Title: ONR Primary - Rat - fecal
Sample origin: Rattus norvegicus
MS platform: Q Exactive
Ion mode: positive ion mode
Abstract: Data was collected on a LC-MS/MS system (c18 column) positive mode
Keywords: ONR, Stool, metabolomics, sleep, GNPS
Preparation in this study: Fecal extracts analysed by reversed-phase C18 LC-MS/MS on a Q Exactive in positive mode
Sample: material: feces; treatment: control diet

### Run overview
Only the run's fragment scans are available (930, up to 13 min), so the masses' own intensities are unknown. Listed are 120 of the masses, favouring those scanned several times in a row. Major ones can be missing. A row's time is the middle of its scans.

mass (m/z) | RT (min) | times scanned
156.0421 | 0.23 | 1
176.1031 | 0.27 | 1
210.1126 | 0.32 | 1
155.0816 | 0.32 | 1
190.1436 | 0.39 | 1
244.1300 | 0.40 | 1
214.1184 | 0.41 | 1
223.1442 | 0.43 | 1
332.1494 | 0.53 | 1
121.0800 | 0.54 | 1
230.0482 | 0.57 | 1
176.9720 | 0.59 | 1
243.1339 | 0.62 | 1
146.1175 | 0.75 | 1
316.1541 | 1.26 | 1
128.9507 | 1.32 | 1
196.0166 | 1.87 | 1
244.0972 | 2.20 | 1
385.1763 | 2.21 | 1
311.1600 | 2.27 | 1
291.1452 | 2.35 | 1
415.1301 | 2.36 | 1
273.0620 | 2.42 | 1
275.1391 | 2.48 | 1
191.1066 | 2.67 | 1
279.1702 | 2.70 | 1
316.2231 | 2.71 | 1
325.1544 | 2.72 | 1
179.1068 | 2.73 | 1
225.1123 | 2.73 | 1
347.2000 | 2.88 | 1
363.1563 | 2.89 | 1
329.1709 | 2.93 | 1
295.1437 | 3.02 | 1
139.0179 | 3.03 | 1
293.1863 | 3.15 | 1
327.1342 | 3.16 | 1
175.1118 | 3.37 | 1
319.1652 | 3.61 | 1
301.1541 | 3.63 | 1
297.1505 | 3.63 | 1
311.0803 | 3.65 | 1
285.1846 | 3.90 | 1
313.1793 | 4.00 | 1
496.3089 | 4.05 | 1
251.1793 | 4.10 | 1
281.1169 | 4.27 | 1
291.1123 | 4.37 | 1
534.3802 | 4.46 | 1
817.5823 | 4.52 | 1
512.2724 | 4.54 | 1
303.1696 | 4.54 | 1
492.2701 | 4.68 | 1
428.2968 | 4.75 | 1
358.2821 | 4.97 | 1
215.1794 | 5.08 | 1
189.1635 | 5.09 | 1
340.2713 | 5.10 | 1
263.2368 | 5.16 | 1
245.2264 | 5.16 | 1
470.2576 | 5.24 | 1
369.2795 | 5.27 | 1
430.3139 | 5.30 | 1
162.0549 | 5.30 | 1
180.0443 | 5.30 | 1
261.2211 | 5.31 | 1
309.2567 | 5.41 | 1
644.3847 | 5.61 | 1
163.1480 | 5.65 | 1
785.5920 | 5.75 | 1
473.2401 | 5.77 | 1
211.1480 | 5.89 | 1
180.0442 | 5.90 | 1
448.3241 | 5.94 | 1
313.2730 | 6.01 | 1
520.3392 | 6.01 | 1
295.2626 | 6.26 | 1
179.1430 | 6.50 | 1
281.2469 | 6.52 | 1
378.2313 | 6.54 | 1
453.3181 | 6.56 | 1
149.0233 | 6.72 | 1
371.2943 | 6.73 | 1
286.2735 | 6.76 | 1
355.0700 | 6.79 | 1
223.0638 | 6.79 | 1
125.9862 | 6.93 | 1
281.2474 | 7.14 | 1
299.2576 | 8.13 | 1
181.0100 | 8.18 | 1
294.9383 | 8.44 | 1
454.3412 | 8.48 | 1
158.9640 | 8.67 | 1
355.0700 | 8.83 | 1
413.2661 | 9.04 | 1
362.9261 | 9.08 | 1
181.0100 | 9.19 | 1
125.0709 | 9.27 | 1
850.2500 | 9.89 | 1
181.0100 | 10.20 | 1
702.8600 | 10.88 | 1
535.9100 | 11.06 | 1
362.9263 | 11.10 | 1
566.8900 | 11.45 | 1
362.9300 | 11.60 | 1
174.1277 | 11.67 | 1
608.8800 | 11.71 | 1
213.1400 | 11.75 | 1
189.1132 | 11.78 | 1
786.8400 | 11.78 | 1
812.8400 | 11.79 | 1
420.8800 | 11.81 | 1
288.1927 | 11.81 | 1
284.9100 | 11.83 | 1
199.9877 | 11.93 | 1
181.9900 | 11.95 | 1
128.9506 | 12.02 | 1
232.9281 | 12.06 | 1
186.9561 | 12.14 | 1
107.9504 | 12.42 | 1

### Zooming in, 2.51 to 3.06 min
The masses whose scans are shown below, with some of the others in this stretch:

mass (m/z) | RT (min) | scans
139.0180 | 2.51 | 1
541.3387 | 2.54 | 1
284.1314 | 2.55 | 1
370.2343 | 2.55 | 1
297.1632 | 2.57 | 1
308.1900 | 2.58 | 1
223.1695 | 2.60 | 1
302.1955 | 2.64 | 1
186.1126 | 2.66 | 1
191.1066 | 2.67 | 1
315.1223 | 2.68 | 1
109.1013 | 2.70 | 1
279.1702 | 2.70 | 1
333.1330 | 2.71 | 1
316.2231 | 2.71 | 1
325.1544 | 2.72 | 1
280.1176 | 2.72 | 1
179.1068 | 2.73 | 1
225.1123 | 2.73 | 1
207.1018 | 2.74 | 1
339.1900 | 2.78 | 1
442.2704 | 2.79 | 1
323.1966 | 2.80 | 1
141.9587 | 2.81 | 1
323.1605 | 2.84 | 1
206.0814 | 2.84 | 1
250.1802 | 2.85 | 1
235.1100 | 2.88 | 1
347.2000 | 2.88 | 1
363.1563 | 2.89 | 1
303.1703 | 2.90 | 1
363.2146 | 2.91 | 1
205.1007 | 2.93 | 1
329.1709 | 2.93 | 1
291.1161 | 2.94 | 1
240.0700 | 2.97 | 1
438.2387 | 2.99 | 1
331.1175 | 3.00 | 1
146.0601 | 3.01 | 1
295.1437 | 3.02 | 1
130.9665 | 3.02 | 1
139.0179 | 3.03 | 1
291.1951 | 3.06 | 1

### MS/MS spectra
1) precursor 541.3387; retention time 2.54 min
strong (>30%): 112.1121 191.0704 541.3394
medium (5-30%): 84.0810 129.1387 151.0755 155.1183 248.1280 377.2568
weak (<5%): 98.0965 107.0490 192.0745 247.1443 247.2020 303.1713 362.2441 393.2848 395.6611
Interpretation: Ion C30H45N4O5+, likely [M+H]+ of C30H44N4O5; structure open.
Annotated peaks: m/z 84.0810 C5H10N+; m/z 112.1121 C7H14N+; m/z 129.1387 C7H17N2+; m/z 151.0755 C9H11O2+; m/z 155.1183 C8H15N2O+; m/z 191.0704 C11H11O3+; m/z 248.1280 C14H18NO3+; m/z 541.3394 C30H45N4O5+ precursor

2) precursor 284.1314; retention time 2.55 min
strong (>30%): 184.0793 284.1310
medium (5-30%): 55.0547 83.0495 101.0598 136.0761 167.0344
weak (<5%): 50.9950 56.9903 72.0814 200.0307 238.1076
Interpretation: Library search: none. No formula scored well. Fragments with one fitting formula: 136.0761 C8H10NO+, 101.0598 C5H9O2+, 83.0495 C5H7O+, 72.0814 C4H10N+, 55.0547 C4H7+.

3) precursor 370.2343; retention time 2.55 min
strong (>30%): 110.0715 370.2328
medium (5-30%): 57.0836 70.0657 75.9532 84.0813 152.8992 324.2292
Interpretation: Ion formula probably C18H32N3O5+.
Annotated peaks: m/z 70.0657 C4H8N+; m/z 84.0813 C5H10N+; m/z 110.0715 C5H8N3+; m/z 324.2292 C17H30N3O3+ loss of CH2O2; m/z 370.2328 C18H32N3O5+ precursor

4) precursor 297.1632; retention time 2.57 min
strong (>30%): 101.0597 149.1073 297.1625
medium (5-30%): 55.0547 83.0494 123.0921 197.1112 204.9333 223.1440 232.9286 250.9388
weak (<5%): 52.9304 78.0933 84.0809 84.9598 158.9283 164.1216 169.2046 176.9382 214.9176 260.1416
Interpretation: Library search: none. Candidate ion formulas, none certain: C15H25N2O2S+, score 0.61. Top candidate: [M+H]+ of C15H24N2O2S. If C15H25N2O2S+: fragment formulas: 223.1440 C12H19N2O2+, 197.1112 C10H17N2S+, 149.1073 C9H13N2+, 123.0921 C7H11N2+, 101.0597 C5H9O2+, 84.0809 C5H10N+, 83.0494 C5H7O+, 55.0547 C4H7+.

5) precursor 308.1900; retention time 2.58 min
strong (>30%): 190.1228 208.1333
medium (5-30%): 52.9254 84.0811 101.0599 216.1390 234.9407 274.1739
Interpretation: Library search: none. No formula scored well. Fragments with one fitting formula: 101.0599 C5H9O2+, 84.0811 C5H10N+. Possible markers: 84.0811 (lysine or pipecolate immonium).

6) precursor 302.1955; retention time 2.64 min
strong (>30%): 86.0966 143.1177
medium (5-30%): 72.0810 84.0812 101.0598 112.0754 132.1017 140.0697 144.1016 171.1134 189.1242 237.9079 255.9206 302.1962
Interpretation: Ion formula probably C15H28NO5+. This scan alone may not settle the call.
Annotated peaks: m/z 72.0810 C4H10N+; m/z 84.0812 C5H10N+; m/z 86.0966 C5H12N+; m/z 101.0598 C5H9O2+; m/z 112.0754 C6H10NO+; m/z 132.1017 C6H14NO2+; m/z 144.1016 C7H14NO2+; m/z 302.1962 C15H28NO5+ precursor

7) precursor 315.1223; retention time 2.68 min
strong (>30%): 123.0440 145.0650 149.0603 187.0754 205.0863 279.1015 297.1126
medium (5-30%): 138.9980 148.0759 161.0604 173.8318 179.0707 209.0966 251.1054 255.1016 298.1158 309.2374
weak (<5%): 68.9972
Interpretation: Ion C18H19O5+, likely [M+H]+ of C18H18O5; structure open.
Annotated peaks: m/z 68.9972 C3HO2+; m/z 123.0440 C7H7O2+; m/z 145.0650 C10H9O+; m/z 149.0603 C9H9O2+; m/z 161.0604 C10H9O2+; m/z 179.0707 C10H11O3+; m/z 187.0754 C12H11O2+; m/z 205.0863 C12H13O3+; m/z 209.0966 C15H13O+; m/z 255.1016 C16H15O3+ loss of C2H4O2; m/z 279.1015 C18H15O3+ loss of 2 H2O; m/z 297.1126 C18H17O4+ loss of H2O
Ranked candidates for C18H18O5 [M+H]+: 4-Hydroxyenterolactone, O=C1OCC(Cc2cccc(O)c2)C1Cc1ccc(O)c(O)c1, p=0.14; 4'-Hydroxyenterolactone, O=C1OCC(Cc2ccc(O)c(O)c2)C1Cc1cccc(O)c1, p=0.11; 5-Hydroxyenterolactone, O=C1OCC(Cc2cccc(O)c2)C1Cc1cc(O)cc(O)c1, p=0.05; 2'-Hydroxyenterolactone, O=C1OCC(Cc2cccc(O)c2O)C1Cc1cccc(O)c1, p=0.05; 2-Hydroxyenterolactone, O=C1OCC(Cc2cccc(O)c2)C1Cc1cccc(O)c1O, p=0.04; other, p=0.61

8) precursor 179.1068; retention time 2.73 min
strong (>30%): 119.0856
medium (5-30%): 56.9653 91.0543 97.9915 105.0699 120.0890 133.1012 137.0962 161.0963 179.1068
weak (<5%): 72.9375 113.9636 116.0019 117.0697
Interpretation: Ion C11H15O2+, likely [M+H]+ of C11H14O2; structure open.
Annotated peaks: m/z 91.0543 C7H7+ loss of C4H8O2; m/z 105.0699 C8H9+ loss of C3H6O2; m/z 117.0697 C9H9+ loss of C2H6O2; m/z 119.0856 C9H11+ loss of C2H4O2; m/z 133.1012 C10H13+ loss of CH2O2; m/z 137.0962 C9H13O+ loss of C2H2O; m/z 161.0963 C11H13O+ loss of H2O; m/z 179.1068 C11H15O2+ precursor

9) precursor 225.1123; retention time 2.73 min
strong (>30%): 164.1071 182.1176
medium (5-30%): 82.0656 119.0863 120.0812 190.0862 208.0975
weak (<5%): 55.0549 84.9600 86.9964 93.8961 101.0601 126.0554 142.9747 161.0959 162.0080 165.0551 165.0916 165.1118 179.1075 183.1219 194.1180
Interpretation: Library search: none. No formula scored well. Fragments with one fitting formula: 164.1071 C10H14NO+, 120.0812 C8H10N+, 119.0863 C9H11+, 82.0656 C5H8N+.

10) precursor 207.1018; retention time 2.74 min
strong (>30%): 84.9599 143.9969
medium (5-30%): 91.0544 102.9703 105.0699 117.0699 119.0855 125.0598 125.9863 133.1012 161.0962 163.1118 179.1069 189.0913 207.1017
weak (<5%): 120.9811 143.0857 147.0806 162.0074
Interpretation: Ion formula C12H15O3+; adduct and structure open. Some main peaks are unassigned, so the spectrum may be mixed.

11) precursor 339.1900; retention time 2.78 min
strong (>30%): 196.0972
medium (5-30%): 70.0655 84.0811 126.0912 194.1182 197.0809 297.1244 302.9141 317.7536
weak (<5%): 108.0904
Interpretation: Ion formula probably C17H27N2O5+. This scan alone may not settle the call.
Annotated peaks: m/z 70.0655 C4H8N+; m/z 84.0811 C5H10N+; m/z 126.0912 C7H12NO+; m/z 194.1182 C11H16NO2+; m/z 196.0972 C10H14NO3+; m/z 197.0809 C10H13O4+

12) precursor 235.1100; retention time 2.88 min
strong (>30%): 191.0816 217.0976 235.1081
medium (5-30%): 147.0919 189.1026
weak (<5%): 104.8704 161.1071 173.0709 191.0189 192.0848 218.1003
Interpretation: Ion C12H15N2O3+, likely [M+H]+ of C12H14N2O3; structure open.
Annotated peaks: m/z 147.0919 C9H11N2+ loss of C3H4O3; m/z 189.1026 C11H13N2O+ loss of CH2O2; m/z 191.0816 C10H11N2O2+ loss of C2H4O; m/z 217.0976 C12H13N2O2+ loss of H2O; m/z 235.1081 C12H15N2O3+ precursor

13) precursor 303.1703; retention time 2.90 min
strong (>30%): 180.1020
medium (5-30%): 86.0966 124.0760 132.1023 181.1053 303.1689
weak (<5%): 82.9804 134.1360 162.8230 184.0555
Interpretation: Ion formula probably C17H23N2O3+.
Annotated peaks: m/z 86.0966 C5H12N+; m/z 124.0760 C7H10NO+; m/z 132.1023 C6H14NO2+; m/z 180.1020 C10H14NO2+; m/z 303.1689 C17H23N2O3+ precursor

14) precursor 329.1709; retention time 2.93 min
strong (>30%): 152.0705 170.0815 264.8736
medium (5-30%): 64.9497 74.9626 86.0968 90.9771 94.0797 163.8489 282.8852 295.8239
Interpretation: Ion C15H25N2O6+, likely [M+H]+ of C15H24N2O6; structure open. Likely class: Carboxylic acids and derivatives. This scan alone may not settle the call.
Annotated peaks: m/z 86.0968 C5H12N+; m/z 152.0705 C8H10NO2+; m/z 170.0815 C8H12NO3+

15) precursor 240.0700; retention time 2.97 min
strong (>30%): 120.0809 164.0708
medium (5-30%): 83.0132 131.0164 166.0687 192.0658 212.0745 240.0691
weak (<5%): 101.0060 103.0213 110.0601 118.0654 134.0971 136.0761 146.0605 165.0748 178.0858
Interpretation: Ion formula probably C11H14NO3S+.
Annotated peaks: m/z 83.0132 C4H3O2+; m/z 110.0601 C6H8NO+; m/z 120.0809 C8H10N+; m/z 131.0164 C5H7O2S+; m/z 164.0708 C9H10NO2+ loss of C2H4OS; m/z 166.0687 C9H12NS+ loss of C2H2O3; m/z 192.0658 C10H10NO3+ loss of CH4S; m/z 212.0745 C10H14NO2S+ loss of CO; m/z 240.0691 C11H14NO3S+ precursor
Ranked candidates for C11H13NO3S [M+H]+: CSCCC1C(=O)OCc2ccc(C=O)n21, p=0.10; other, p=0.90

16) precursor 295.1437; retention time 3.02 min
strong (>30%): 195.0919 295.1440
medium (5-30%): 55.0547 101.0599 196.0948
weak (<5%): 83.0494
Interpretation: Tentatively 5-(2-phenylbenzimidazol-1-yl)pentanoic acid, O=C(O)CCCCn1c(-c2ccccc2)nc2ccccc21 (C18H18N2O2, [M+H]+).
Annotated peaks: m/z 55.0547 C4H7+; m/z 83.0494 C5H7O+; m/z 101.0599 C5H9O2+; m/z 195.0919 C13H11N2+; m/z 295.1440 C18H19N2O2+ precursor
Ranked candidates for C18H18N2O2 [M+H]+: 5-(2-phenylbenzimidazol-1-yl)pentanoic acid, O=C(O)CCCCn1c(-c2ccccc2)nc2ccccc21, p=0.62; 5-(acridin-9-ylamino)pentanoic acid, O=C(O)CCCCNc1c2ccccc2nc2ccccc12, p=0.03; other, p=0.35

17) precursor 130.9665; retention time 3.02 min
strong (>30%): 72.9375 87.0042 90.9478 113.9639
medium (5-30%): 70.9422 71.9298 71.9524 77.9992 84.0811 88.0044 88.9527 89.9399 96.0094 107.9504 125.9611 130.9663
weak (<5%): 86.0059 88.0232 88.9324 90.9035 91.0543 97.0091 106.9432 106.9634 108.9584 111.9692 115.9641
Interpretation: Probably not a sample metabolite as such: iron adduct ion, FeC2H5NO2+.

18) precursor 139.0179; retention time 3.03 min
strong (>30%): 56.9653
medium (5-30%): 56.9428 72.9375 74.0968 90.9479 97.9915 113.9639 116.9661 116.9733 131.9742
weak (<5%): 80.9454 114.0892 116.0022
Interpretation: Likely inorganic or metal-containing ion.

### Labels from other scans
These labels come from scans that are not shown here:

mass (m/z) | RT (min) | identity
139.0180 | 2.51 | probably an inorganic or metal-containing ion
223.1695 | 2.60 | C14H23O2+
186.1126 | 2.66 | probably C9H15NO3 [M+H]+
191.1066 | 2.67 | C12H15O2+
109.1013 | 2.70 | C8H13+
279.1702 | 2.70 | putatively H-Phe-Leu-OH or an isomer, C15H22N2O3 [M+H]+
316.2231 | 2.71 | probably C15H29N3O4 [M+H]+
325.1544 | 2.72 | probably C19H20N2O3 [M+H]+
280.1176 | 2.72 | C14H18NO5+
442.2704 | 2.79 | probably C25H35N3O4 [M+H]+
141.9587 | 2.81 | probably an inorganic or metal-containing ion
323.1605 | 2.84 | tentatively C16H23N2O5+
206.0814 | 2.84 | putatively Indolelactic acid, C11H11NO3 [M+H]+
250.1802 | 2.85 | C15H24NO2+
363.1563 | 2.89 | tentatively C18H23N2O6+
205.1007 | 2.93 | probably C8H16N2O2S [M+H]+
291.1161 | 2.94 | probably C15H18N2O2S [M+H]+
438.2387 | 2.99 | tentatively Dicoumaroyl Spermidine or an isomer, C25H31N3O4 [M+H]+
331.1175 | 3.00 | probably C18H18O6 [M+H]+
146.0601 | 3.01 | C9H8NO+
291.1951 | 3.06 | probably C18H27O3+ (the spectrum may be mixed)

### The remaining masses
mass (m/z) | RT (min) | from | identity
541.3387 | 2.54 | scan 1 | probably C30H44N4O5 [M+H]+
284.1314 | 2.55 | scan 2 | unlabelled
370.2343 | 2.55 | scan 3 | tentatively C18H32N3O5+
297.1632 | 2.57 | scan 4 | unlabelled
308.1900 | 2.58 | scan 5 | unlabelled
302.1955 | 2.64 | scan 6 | tentatively C15H28NO5+
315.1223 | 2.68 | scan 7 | probably C18H18O5 [M+H]+
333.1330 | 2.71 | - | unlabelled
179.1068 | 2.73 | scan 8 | probably C11H14O2 [M+H]+
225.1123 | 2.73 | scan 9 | unlabelled
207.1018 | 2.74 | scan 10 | probably C12H15O3+ (the spectrum may be mixed)
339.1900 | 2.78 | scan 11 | tentatively C17H27N2O5+
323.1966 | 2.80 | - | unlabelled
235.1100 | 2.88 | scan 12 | probably C12H14N2O3 [M+H]+
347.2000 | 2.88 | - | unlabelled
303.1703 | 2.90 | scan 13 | tentatively C17H23N2O3+
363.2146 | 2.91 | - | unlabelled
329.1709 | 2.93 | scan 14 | probably C15H24N2O6 [M+H]+
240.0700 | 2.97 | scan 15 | tentatively C11H14NO3S+
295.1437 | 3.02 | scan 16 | tentatively 5-(2-phenylbenzimidazol-1-yl)pentanoic acid, C18H18N2O2 [M+H]+
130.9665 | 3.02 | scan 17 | probably an iron adduct ion
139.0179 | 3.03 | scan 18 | probably an inorganic or metal-containing ion